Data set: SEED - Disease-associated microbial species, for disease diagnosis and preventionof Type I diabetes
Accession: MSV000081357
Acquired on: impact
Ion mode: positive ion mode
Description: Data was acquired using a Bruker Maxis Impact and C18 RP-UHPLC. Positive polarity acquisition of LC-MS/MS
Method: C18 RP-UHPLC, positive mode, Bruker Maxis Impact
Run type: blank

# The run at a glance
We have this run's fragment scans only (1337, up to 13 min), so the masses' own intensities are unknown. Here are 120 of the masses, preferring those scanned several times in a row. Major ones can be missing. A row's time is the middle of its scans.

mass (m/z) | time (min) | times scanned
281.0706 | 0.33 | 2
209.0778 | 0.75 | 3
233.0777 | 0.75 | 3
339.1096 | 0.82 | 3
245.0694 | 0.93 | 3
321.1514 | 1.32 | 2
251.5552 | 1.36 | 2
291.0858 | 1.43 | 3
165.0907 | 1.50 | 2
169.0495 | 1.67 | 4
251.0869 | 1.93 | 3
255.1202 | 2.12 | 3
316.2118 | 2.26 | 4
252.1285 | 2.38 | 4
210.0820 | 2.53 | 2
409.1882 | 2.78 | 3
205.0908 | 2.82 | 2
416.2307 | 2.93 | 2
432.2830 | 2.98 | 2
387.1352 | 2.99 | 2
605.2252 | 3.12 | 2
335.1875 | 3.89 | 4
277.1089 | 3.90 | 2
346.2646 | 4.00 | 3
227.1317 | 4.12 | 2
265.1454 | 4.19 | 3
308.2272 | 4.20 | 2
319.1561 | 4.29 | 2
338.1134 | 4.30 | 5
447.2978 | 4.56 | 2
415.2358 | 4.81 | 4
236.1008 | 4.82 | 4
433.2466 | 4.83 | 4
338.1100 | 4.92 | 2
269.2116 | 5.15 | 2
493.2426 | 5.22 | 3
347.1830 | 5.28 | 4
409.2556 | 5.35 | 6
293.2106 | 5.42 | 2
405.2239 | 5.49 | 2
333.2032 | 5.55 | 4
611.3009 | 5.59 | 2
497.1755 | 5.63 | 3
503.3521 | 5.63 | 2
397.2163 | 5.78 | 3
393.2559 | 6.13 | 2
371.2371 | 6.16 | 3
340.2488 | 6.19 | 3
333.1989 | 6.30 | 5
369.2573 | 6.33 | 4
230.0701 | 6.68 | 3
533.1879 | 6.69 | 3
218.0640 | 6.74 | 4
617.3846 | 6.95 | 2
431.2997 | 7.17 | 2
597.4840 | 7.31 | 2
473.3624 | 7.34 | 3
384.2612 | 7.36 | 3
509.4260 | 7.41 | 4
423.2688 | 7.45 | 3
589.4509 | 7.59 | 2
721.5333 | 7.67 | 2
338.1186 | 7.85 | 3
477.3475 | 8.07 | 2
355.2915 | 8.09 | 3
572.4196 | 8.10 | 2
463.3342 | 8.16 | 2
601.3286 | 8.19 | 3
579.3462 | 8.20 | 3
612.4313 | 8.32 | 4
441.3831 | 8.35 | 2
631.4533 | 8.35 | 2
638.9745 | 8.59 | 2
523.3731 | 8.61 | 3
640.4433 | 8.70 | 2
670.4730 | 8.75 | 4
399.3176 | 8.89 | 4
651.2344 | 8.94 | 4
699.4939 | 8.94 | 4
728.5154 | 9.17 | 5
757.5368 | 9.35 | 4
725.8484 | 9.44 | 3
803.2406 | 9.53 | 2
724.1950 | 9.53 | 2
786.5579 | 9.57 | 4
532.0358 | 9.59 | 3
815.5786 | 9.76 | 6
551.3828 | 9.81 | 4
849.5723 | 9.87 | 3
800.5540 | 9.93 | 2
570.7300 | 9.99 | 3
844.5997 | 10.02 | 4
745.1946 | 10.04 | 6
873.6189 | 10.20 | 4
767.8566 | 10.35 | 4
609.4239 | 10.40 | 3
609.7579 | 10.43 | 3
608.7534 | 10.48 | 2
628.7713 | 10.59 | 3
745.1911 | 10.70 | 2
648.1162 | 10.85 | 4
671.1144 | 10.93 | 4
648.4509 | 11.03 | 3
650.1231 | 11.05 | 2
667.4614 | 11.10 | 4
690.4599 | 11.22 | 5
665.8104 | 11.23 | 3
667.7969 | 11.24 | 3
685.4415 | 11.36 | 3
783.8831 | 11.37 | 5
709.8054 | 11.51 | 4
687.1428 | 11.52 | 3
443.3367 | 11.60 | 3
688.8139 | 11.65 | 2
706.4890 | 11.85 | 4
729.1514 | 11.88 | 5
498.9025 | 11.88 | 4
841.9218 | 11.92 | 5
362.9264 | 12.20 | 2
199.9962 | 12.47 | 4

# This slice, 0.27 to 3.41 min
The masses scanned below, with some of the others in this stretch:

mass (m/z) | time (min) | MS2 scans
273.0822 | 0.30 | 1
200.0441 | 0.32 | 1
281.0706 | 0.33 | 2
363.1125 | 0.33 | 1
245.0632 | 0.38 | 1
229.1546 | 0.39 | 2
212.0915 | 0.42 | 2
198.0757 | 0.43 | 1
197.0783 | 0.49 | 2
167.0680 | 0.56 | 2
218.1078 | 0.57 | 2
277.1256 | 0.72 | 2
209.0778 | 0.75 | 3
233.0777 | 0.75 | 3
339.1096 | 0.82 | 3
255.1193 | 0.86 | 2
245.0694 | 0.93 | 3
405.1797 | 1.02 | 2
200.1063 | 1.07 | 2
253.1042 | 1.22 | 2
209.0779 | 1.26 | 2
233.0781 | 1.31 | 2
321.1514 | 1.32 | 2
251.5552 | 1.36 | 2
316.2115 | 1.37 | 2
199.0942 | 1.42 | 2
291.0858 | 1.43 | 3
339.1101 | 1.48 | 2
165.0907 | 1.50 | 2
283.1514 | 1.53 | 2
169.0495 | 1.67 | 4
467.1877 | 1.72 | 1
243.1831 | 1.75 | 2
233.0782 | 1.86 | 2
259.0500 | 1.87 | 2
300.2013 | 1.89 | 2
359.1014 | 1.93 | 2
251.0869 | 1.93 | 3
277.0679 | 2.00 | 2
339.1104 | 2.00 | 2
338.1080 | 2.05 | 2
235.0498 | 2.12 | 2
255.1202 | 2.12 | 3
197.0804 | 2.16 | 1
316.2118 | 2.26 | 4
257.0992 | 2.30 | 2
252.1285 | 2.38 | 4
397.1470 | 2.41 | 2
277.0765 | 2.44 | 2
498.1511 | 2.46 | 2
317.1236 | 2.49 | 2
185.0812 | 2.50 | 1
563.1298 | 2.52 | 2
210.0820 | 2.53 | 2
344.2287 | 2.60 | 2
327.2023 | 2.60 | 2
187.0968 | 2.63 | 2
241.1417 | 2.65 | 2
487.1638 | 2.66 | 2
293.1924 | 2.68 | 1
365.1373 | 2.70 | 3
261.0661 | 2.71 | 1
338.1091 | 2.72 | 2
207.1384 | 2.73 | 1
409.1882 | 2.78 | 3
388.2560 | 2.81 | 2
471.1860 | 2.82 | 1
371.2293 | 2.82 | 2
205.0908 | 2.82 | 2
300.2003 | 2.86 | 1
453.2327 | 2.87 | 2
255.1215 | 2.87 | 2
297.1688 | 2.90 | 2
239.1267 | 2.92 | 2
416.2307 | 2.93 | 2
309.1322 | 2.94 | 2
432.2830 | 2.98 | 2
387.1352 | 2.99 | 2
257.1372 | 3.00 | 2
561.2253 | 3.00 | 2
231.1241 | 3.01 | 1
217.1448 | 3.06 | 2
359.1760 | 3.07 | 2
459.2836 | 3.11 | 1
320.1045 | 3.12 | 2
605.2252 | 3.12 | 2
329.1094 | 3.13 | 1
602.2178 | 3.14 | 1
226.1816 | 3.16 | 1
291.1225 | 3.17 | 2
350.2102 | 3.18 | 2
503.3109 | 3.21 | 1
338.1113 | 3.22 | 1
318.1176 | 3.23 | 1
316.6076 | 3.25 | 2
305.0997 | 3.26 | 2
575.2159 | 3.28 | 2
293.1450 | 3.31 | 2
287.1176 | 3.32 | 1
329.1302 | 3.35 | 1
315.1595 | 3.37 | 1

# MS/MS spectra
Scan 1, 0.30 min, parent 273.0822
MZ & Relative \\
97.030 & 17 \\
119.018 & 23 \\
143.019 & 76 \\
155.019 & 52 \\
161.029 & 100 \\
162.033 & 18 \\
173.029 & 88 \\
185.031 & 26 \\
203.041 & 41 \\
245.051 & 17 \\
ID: Mass differences fit C2H4 to 245.051.

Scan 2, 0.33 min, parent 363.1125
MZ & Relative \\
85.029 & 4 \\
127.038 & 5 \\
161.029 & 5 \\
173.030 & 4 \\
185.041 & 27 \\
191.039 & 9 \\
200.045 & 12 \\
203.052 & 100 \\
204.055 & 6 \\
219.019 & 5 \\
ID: Candidate ion formulas, none certain: C16H19N4O4S+, score 0.31.

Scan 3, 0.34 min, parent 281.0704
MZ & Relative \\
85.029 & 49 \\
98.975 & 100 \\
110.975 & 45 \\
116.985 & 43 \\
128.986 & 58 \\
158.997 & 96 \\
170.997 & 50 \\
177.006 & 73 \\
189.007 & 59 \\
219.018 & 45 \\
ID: By mass alone: 85.029 C4H5O2+.

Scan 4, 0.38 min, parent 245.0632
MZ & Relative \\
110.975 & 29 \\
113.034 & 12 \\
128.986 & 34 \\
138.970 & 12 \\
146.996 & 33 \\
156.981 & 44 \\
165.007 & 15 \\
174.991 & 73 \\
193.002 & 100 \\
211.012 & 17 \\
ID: Reads as metal adduct ion. Confidence 0.71.

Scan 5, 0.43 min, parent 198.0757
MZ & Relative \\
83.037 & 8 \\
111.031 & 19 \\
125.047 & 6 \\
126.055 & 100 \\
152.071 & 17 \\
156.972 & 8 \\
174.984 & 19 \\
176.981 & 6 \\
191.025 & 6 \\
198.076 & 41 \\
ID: Ion C9H12NO4+, likely [M+H]+ of C9H11NO4; structure open. Confidence 0.84.
Peaks:
198.076 = precursor
152.071 = C8H10NO2+
126.055 = C6H8NO2+

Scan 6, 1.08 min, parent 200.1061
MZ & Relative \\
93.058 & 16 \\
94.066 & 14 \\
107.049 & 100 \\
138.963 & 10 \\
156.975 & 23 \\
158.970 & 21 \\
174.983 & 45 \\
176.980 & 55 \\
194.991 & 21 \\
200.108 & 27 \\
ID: Ion C13H14NO+, likely [M+H]+ of C13H13NO; structure open. Some main peaks are unassigned, so the spectrum may be mixed.

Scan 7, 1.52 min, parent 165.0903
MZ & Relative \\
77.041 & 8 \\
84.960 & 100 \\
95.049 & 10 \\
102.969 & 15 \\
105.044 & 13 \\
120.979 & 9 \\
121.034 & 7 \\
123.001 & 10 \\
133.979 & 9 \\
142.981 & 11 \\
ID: Ion C10H13O2+, likely [M+H]+ of C10H12O2; structure open. Some main peaks are unassigned, so the spectrum may be mixed.

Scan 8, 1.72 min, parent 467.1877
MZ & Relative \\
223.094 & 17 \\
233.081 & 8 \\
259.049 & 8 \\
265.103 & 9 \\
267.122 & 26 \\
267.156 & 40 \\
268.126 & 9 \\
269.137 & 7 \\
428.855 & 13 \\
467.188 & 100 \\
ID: Tentative composition C21H32NaO10+. Another ion of the same compound would help confirm this. Confidence 0.73.
Peaks:
467.188 = precursor
265.103 = C12H18NaO5+

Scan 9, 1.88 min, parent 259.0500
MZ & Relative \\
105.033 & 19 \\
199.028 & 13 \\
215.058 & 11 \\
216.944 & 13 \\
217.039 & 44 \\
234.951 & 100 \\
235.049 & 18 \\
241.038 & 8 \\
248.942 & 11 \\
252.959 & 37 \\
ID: Mass differences fit C2H2O to 217.039, C2H4O2 to 199.028.

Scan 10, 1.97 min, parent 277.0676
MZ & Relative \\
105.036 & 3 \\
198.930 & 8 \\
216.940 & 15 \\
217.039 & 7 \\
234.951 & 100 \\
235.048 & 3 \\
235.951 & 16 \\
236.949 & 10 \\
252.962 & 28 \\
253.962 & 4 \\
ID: Reads as inorganic or metal-containing ion. This scan alone may not settle the call. Confidence 0.60.

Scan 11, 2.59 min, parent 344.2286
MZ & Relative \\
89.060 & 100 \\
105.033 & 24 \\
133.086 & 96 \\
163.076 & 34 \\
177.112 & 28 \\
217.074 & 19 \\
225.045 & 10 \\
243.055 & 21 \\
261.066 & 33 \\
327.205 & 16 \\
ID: [M+NH4]+ of C14H30O8, probably heptaethylene glycol, OCCOCCOCCOCCOCCOCCOCCO. Confidence 0.73.
Peaks:
327.205 = C14H31O8+
177.112 = C8H17O4+ (piece *CCOCCOCCOCCO)
163.076 = C10H11O2+
133.086 = C6H13O3+ (piece *CCOCCOCCO)
105.033 = C7H5O+
89.060 = C4H9O2+ (piece *CCOCCO)
Structure candidates for C14H30O8 [M+NH4]+, most likely first:
heptaethylene glycol, OCCOCCOCCOCCOCCOCCOCCO: 0.73
none of these: 0.27

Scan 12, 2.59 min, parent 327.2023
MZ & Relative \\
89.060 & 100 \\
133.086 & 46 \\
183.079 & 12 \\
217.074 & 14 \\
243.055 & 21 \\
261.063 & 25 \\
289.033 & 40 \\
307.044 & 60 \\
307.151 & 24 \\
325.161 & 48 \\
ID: Elutes with scan 11, and the two masses fit one molecule, C14H30O8, as [M+NH4]+ there and [M+H]+ here. [M+H]+ of C14H30O8, probably heptaethylene glycol, OCCOCCOCCOCCOCCOCCOCCO. Some main peaks are unassigned, so the spectrum may be mixed.

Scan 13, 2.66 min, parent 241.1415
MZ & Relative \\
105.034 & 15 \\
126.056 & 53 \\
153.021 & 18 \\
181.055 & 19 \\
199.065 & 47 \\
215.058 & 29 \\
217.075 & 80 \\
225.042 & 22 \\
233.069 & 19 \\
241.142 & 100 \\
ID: No confident match or formula.

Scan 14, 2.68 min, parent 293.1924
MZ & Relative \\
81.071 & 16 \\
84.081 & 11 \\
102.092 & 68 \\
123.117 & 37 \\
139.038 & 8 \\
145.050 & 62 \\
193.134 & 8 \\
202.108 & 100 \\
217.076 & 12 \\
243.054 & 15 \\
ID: By mass alone: 84.081 C5H10N+, 81.071 C6H9+.

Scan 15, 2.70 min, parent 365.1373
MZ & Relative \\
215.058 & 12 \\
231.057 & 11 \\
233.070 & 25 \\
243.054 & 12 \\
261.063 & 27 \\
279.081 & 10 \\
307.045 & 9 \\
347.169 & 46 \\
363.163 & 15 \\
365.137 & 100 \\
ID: Tentative composition C20H22NaO5+. Another ion of the same compound would help confirm this. Some main peaks are unassigned, so the spectrum may be mixed.

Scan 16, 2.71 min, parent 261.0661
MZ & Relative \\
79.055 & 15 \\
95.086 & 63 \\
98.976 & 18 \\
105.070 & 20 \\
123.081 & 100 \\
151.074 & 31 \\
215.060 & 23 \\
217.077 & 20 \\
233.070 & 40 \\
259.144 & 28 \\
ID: Mass differences fit CO to 233.070, CO2 to 217.077, CH2O2 to 215.060. By mass alone: 79.055 C6H7+. Candidate ion formulas, none certain: C8H13N4O4S+, score 0.26.

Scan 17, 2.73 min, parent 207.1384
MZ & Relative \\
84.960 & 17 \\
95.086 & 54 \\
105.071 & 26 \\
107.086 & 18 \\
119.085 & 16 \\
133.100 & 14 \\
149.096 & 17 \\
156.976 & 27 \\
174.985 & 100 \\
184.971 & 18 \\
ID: Tentative composition C13H19O2+. Some main peaks are unassigned, so the spectrum may be mixed.

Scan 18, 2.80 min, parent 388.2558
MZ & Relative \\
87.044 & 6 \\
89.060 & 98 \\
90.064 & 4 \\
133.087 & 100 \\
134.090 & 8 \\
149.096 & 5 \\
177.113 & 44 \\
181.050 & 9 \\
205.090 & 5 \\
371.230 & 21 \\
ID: [M+NH4]+ of C16H34O9, probably Octaethylene glycol, OCCOCCOCCOCCOCCOCCOCCOCCO. Confidence 0.87. Class: Organooxygen compounds.
Peaks:
371.230 = C16H35O9+
181.050 = C9H9O4+
177.113 = C8H17O4+ (piece *CCOCCOCCOCCO)
149.096 = C10H13O+
133.087 = C6H13O3+ (piece *CCOCCOCCO)
89.060 = C4H9O2+ (piece *CCOCCO)
87.044 = C4H7O2+
Structure candidates for C16H34O9 [M+NH4]+, most likely first:
Octaethylene glycol, OCCOCCOCCOCCOCCOCCOCCOCCO: 0.87
none of these: 0.13

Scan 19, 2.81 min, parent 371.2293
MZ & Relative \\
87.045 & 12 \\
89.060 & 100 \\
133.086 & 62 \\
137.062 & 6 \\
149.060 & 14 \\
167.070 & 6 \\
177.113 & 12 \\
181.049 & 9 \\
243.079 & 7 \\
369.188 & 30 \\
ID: Appears at about the same time as scan 18, and together they fit one molecule, C16H34O9, as [M+NH4]+ there and [M+H]+ here. Tentatively Octaethylene glycol, OCCOCCOCCOCCOCCOCCOCCOCCO (C16H34O9, [M+H]+). This scan alone may not settle the call. Confidence 0.64.
Peaks:
181.049 = C9H9O4+
177.113 = C8H17O4+
167.070 = C9H11O3+
149.060 = C9H9O2+
133.086 = C6H13O3+
89.060 = C4H9O2+
87.045 = C4H7O2+
Structure candidates for C16H34O9 [M+H]+, most likely first:
Octaethylene glycol, OCCOCCOCCOCCOCCOCCOCCOCCO: 0.64
none of these: 0.36

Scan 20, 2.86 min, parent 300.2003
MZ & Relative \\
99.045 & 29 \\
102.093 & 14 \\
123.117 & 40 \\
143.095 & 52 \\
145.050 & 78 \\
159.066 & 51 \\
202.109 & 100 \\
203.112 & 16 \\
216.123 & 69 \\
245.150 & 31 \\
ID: By mass alone: 102.093 C5H12NO+.

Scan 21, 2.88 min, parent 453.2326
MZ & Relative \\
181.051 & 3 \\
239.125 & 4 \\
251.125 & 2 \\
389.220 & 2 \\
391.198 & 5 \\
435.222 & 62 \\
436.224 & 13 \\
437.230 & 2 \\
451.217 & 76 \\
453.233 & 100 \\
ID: Mass differences fit H2O to 435.222. Candidate ion formulas, none certain: C25H30FN4O3+, score 0.10.

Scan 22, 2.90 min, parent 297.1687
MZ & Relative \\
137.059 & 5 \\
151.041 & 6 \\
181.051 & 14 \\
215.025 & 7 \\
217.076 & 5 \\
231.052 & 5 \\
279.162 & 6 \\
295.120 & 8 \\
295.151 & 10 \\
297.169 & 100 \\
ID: Not annotated.

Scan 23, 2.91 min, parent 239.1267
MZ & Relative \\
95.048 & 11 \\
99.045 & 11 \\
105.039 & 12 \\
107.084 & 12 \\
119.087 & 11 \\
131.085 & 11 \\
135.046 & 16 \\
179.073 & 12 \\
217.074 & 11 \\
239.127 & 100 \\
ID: Tentative composition C13H19O4+. This scan alone may not settle the call. Confidence 0.80.
Peaks:
239.127 = precursor
179.073 = C10H11O3+
135.046 = C8H7O2+
131.085 = C10H11+
119.087 = C9H11+
107.084 = C8H11+
99.045 = C5H7O2+
95.048 = C6H7O+

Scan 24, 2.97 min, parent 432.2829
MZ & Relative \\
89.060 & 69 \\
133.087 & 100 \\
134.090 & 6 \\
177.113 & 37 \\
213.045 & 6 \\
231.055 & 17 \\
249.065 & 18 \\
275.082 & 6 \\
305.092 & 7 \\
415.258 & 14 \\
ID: [M+NH4]+ of C18H38O10, probably Nonaethylene glycol, OCCOCCOCCOCCOCCOCCOCCOCCOCCO. Confidence 0.84. Class: Organooxygen compounds.
Peaks:
415.258 = C18H39O10+
177.113 = C8H17O4+ (piece *CCOCCOCCOCCO)
133.087 = C6H13O3+ (piece *CCOCCOCCO)
89.060 = C4H9O2+ (piece *CCOCCO)
Structure candidates for C18H38O10 [M+NH4]+, most likely first:
Nonaethylene glycol, OCCOCCOCCOCCOCCOCCOCCOCCOCCO: 0.84
none of these: 0.16

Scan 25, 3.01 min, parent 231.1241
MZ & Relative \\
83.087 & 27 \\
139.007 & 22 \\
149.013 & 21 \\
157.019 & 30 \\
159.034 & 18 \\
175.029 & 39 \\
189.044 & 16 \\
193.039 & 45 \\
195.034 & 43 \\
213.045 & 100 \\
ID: Tentative composition C11H19O5+. This scan alone may not settle the call. Some main peaks are unassigned, so the spectrum may be mixed.

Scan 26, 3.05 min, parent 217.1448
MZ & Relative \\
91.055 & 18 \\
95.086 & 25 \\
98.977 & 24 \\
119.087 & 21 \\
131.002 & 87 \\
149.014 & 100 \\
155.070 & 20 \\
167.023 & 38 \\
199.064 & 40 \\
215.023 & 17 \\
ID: Tentative composition C11H21O4+. Some main peaks are unassigned, so the spectrum may be mixed.

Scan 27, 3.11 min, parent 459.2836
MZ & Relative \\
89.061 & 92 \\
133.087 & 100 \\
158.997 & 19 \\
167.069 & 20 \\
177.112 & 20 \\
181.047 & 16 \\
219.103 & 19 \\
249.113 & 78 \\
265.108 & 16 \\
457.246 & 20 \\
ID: [M+H]+ of C20H42O11, probably decaethylene glycol, OCCOCCOCCOCCOCCOCCOCCOCCOCCOCCO. Confidence 0.82. Class: Organooxygen compounds.
Peaks:
249.113 = C14H17O4+
219.103 = C13H15O3+
177.112 = C8H17O4+ (piece *CCOCCOCCOCCO)
167.069 = C9H11O3+
133.087 = C6H13O3+ (piece *CCOCCOCCO)
89.061 = C4H9O2+ (piece *CCOCCO)
Structure candidates for C20H42O11 [M+H]+, most likely first:
decaethylene glycol, OCCOCCOCCOCCOCCOCCOCCOCCOCCOCCO: 0.82
none of these: 0.18

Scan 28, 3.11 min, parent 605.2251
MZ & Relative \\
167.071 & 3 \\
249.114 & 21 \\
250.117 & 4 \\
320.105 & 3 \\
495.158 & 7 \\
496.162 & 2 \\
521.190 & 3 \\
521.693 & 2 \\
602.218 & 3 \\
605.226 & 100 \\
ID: [M+Na]+ of C28H38O13; probably Lyoniresinol 9'-glucoside, COc1cc(C2c3c(cc(OC)c(O)c3OC)CC(CO)C2COC2OC(CO)C(O)C(O)C2O)cc(OC)c1O or a near isomer. Confidence 0.82.
Peaks:
249.114 = C14H17O4+
167.071 = C9H11O3+
Structure candidates for C28H38O13 [M+Na]+, most likely first:
Lyoniresinol 9'-glucoside, COc1cc(C2c3c(cc(OC)c(O)c3OC)CC(CO)C2COC2OC(CO)C(O)C(O)C2O)cc(OC)c1O: 0.46
Lyoniresinol 9-glucoside, COc1cc(C2c3c(cc(OC)c(O)c3OC)CC(COC3OC(CO)C(O)C(O)C3O)C2CO)cc(OC)c1O: 0.12
COc1cc(C2c3c(cc(OC)c(OC)c3O)CC(CO)C2COC2OC(CO)C(O)C(O)C2O)cc(OC)c1O: 0.10
COc1cc(C2c3cc(OC)c(OC4OC(CO)C(O)C(O)C4O)c(OC)c3CC(CO)C2CO)cc(OC)c1O: 0.07
COc1cc(C2c3cc(OC)c(O)c(OC)c3CC(CO)C2COC2OC(CO)C(O)C(O)C2O)cc(OC)c1O: 0.07
none of these: 0.18

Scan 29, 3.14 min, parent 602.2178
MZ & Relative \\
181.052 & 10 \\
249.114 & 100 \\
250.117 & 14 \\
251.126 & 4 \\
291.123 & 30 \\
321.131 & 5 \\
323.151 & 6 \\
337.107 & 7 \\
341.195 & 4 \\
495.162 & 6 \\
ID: Candidate ion formulas, none certain: C37H32NO7+, score 0.13.

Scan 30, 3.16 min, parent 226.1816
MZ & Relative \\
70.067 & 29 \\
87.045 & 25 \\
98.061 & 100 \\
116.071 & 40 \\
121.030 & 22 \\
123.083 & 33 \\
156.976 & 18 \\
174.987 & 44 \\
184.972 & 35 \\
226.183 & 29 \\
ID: Ion C13H24NO2+, likely [M+H]+ of C13H23NO2; structure open. Confidence 0.74.
Peaks:
116.071 = C5H10NO2+
98.061 = C5H8NO+
87.045 = C4H7O2+

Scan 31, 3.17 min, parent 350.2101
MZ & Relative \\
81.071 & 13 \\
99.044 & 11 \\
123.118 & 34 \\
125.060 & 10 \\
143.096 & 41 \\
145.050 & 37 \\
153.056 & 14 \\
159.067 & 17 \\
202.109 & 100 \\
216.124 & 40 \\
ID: Tentative composition C18H28N3O4+. This spectrum alone may not be enough to confirm it. Confidence 0.65.
Peaks:
216.124 = C10H18NO4+
202.109 = C9H16NO4+
159.067 = C7H11O4+
153.056 = C8H9O3+
145.050 = C6H9O4+
125.060 = C7H9O2+
123.118 = C9H15+
99.044 = C5H7O2+
81.071 = C6H9+

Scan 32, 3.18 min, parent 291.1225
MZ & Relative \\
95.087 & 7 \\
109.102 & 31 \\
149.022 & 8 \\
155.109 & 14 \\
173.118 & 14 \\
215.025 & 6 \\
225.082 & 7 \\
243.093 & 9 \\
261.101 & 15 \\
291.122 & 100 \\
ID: By mass alone: 155.109 C9H15O2+, 95.087 C7H11+.

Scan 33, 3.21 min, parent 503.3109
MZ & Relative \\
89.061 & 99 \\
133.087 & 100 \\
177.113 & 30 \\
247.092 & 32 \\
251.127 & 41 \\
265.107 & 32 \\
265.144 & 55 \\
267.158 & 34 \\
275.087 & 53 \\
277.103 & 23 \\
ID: [M+H]+ of C22H46O12, probably undecaethylene glycol, OCCOCCOCCOCCOCCOCCOCCOCCOCCOCCOCCO. Confidence 0.79. Class: Organooxygen compounds. This scan alone may not settle the call.
Peaks:
267.158 = C15H23O4+
265.144 = C15H21O4+
265.107 = C14H17O5+
251.127 = C14H19O4+
177.113 = C8H17O4+ (piece *CCOCCOCCOCCO)
133.087 = C6H13O3+ (piece *CCOCCOCCO)
89.061 = C4H9O2+ (piece *CCOCCO)
Structure candidates for C22H46O12 [M+H]+, most likely first:
undecaethylene glycol, OCCOCCOCCOCCOCCOCCOCCOCCOCCOCCOCCO: 0.79
none of these: 0.21

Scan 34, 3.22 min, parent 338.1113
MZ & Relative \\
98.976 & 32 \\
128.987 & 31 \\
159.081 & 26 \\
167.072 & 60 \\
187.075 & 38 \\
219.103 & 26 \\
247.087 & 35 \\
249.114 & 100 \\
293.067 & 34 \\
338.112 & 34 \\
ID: Likely calcium adduct ion: CaC12H26O6S+. Confidence 0.54.

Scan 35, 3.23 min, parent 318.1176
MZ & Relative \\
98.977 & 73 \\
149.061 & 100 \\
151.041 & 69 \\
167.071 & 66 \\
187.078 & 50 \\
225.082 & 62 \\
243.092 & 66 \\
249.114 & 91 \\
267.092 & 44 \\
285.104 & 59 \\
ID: Unknown.

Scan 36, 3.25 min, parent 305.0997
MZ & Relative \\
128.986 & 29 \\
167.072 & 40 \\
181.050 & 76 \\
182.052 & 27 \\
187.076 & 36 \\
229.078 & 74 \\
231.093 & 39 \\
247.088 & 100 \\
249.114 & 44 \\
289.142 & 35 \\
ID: Unassigned.

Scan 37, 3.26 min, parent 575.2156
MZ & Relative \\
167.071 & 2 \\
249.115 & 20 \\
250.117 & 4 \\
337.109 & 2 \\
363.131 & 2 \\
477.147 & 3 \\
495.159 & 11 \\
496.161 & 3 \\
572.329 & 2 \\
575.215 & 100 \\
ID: [M+Na]+ of C27H36O12; probably Lyoniside, COc1cc(C2c3c(cc(OC)c(O)c3OC)CC(CO)C2COC2OCC(O)C(O)C2O)cc(OC)c1O or a near isomer. Confidence 0.80.
Peaks:
575.215 = precursor
363.131 = C15H23O10+
249.115 = C14H17O4+
167.071 = C9H11O3+
Structure candidates for C27H36O12 [M+Na]+, most likely first:
Lyoniside, COc1cc(C2c3c(cc(OC)c(O)c3OC)CC(CO)C2COC2OCC(O)C(O)C2O)cc(OC)c1O: 0.25
COc1cc(C2c3c(cc(OC)c(OC4OCC(O)C(O)C4O)c3OC)CC(CO)C2CO)cc(OC)c1O: 0.05
none of these: 0.70

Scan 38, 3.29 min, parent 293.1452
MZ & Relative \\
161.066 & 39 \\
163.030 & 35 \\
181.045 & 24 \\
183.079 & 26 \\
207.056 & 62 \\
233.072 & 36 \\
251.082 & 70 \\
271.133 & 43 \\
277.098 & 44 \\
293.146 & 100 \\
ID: Likely calcium adduct ion: CaC15H25O3+. Confidence 0.55.

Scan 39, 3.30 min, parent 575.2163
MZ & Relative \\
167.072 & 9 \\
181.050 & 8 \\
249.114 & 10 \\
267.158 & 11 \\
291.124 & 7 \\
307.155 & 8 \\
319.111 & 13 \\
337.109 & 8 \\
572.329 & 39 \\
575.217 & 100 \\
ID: Ion formula C27H36NaO12+; adduct and structure open. This scan alone may not settle the call. Confidence 0.96.
Peaks:
575.217 = precursor
249.114 = C14H17O4+
181.050 = C9H9O4+
167.072 = C9H11O3+

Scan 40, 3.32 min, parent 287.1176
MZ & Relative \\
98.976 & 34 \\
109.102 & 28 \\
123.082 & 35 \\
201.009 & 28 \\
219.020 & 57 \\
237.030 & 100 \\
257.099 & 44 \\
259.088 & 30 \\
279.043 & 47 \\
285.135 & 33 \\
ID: Mass differences fit C2H4 to 259.088. By mass alone: 123.082 C8H11O+, 109.102 C8H13+.

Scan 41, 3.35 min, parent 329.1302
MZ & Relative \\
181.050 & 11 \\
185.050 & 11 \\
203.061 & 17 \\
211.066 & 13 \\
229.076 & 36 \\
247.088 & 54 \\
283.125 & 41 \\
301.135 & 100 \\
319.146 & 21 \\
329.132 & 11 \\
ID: Mass differences fit CO to 301.135, CH2O2 to 283.125. Candidate ion formulas, none certain: C18H18FN2O3+, score 0.81; C13H21N4O4S+, score 0.08. The first would be C18H17FN2O3 as [M+H]+. If C18H18FN2O3+: assigned ions: 301.135 C17H18FN2O2+, 283.125 C17H16FN2O+, 211.066 C13H8FN2+, 203.061 C11H8FN2O+, 185.050 C11H6FN2+.

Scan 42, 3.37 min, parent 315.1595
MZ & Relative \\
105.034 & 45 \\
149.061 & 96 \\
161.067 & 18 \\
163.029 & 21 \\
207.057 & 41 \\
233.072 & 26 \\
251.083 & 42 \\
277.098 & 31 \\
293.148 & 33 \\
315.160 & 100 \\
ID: Tentative composition C19H23O4+.

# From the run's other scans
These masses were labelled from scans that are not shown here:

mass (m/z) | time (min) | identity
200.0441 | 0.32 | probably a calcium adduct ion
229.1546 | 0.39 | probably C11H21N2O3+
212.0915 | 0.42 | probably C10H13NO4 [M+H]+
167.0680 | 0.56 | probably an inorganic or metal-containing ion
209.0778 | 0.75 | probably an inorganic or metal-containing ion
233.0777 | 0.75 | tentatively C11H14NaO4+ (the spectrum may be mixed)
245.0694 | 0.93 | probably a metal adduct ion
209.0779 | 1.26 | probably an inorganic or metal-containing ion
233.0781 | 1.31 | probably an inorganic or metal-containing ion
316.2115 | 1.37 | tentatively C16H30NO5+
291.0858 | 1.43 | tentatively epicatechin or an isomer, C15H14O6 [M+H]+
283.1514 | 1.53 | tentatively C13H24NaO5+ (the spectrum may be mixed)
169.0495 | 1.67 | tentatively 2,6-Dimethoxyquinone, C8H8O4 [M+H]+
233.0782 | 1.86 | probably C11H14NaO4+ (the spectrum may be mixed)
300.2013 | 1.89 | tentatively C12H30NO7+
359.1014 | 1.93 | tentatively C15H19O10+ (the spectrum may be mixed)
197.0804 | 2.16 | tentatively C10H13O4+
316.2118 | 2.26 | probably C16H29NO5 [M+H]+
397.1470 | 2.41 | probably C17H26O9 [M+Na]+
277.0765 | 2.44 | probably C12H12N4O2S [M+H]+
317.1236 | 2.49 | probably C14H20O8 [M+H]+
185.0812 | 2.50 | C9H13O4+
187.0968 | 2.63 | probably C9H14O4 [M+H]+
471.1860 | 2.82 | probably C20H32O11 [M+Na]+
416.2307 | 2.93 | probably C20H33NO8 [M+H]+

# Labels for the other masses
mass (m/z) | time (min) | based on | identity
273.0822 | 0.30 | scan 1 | unassigned
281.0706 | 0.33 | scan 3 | unassigned
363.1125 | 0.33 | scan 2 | unassigned
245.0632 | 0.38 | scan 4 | probably a metal adduct ion
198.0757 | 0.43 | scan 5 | probably C9H11NO4 [M+H]+
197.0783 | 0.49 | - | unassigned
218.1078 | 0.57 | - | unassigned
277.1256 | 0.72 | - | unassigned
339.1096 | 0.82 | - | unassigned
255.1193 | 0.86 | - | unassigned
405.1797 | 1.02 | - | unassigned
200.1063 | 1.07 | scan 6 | probably C13H13NO [M+H]+ (the spectrum may be mixed)
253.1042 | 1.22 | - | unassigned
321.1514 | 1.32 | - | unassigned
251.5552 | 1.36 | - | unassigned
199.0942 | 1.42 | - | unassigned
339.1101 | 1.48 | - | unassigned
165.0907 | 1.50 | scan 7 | probably C10H12O2 [M+H]+ (the spectrum may be mixed)
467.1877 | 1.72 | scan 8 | tentatively C21H32NaO10+
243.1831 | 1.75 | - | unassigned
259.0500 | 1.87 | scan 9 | unassigned
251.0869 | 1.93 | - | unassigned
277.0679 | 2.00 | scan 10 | probably an inorganic or metal-containing ion
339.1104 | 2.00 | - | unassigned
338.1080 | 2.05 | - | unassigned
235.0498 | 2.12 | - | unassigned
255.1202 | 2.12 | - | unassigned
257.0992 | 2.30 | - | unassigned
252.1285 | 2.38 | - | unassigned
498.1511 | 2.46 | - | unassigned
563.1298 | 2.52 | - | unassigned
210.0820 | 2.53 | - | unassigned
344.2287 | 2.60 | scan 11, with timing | probably [M+NH4]+ of the molecule that gives 327.2023 (likely heptaethylene glycol), usually a lab contaminant
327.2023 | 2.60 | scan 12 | likely heptaethylene glycol, C14H30O8 [M+H]+ (the spectrum may be mixed), usually a lab contaminant
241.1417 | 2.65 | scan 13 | unassigned
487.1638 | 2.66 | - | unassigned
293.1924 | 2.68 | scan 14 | unassigned
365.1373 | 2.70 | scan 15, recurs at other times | tentatively C20H22NaO5+ (the spectrum may be mixed) (perhaps background, or a peak's tail)
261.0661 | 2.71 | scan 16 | unassigned
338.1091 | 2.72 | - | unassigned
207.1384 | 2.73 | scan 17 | tentatively C13H19O2+ (the spectrum may be mixed)
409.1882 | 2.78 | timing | probably [M+K]+ of the molecule that gives 388.2560 (likely Octaethylene glycol), usually a lab contaminant
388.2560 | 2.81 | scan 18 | likely Octaethylene glycol, C16H34O9 [M+NH4]+, usually a lab contaminant
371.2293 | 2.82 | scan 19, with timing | probably [M+H]+ of the molecule that gives 388.2560 (likely Octaethylene glycol), usually a lab contaminant
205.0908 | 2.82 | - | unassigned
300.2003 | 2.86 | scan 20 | unassigned
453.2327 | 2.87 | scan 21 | unassigned
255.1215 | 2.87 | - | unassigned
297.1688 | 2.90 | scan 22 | unassigned
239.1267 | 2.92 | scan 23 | tentatively C13H19O4+
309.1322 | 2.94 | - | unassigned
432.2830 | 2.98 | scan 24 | likely Nonaethylene glycol, C18H38O10 [M+NH4]+, usually a lab contaminant
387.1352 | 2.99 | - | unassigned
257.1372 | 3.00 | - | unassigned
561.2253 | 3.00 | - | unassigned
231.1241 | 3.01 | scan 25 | tentatively C11H19O5+ (the spectrum may be mixed)
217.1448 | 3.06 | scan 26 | tentatively C11H21O4+ (the spectrum may be mixed)
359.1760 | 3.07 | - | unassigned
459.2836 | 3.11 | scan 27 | likely decaethylene glycol, C20H42O11 [M+H]+, usually a lab contaminant
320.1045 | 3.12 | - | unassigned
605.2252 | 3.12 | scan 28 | likely Lyoniresinol 9'-glucoside or an isomer, C28H38O13 [M+Na]+
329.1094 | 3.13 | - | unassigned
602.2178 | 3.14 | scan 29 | unassigned
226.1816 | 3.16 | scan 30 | probably C13H23NO2 [M+H]+
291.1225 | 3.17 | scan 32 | unassigned
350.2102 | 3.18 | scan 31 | tentatively C18H28N3O4+
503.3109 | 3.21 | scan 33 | likely undecaethylene glycol, C22H46O12 [M+H]+, usually a lab contaminant
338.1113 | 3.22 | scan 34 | probably a calcium adduct ion
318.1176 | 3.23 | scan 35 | unassigned
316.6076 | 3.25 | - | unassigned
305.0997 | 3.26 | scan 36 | unassigned
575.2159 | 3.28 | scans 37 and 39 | likely Lyoniside or an isomer, C27H36O12 [M+Na]+
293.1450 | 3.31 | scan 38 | probably a calcium adduct ion
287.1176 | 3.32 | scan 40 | unassigned
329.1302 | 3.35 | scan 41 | unassigned
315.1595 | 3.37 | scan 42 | tentatively C19H23O4+

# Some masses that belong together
- At 2.60 min, 2 masses probably come from one molecule, likely heptaethylene glycol (C14H30O8), usually a lab contaminant: 327.2023 [M+H]+ and 344.2287 [M+NH4]+.
- At 2.81 min, 3 masses probably come from one molecule, likely Octaethylene glycol (C16H34O9), usually a lab contaminant: 388.2560 [M+NH4]+, 371.2293 [M+H]+ and 409.1882 [M+K]+.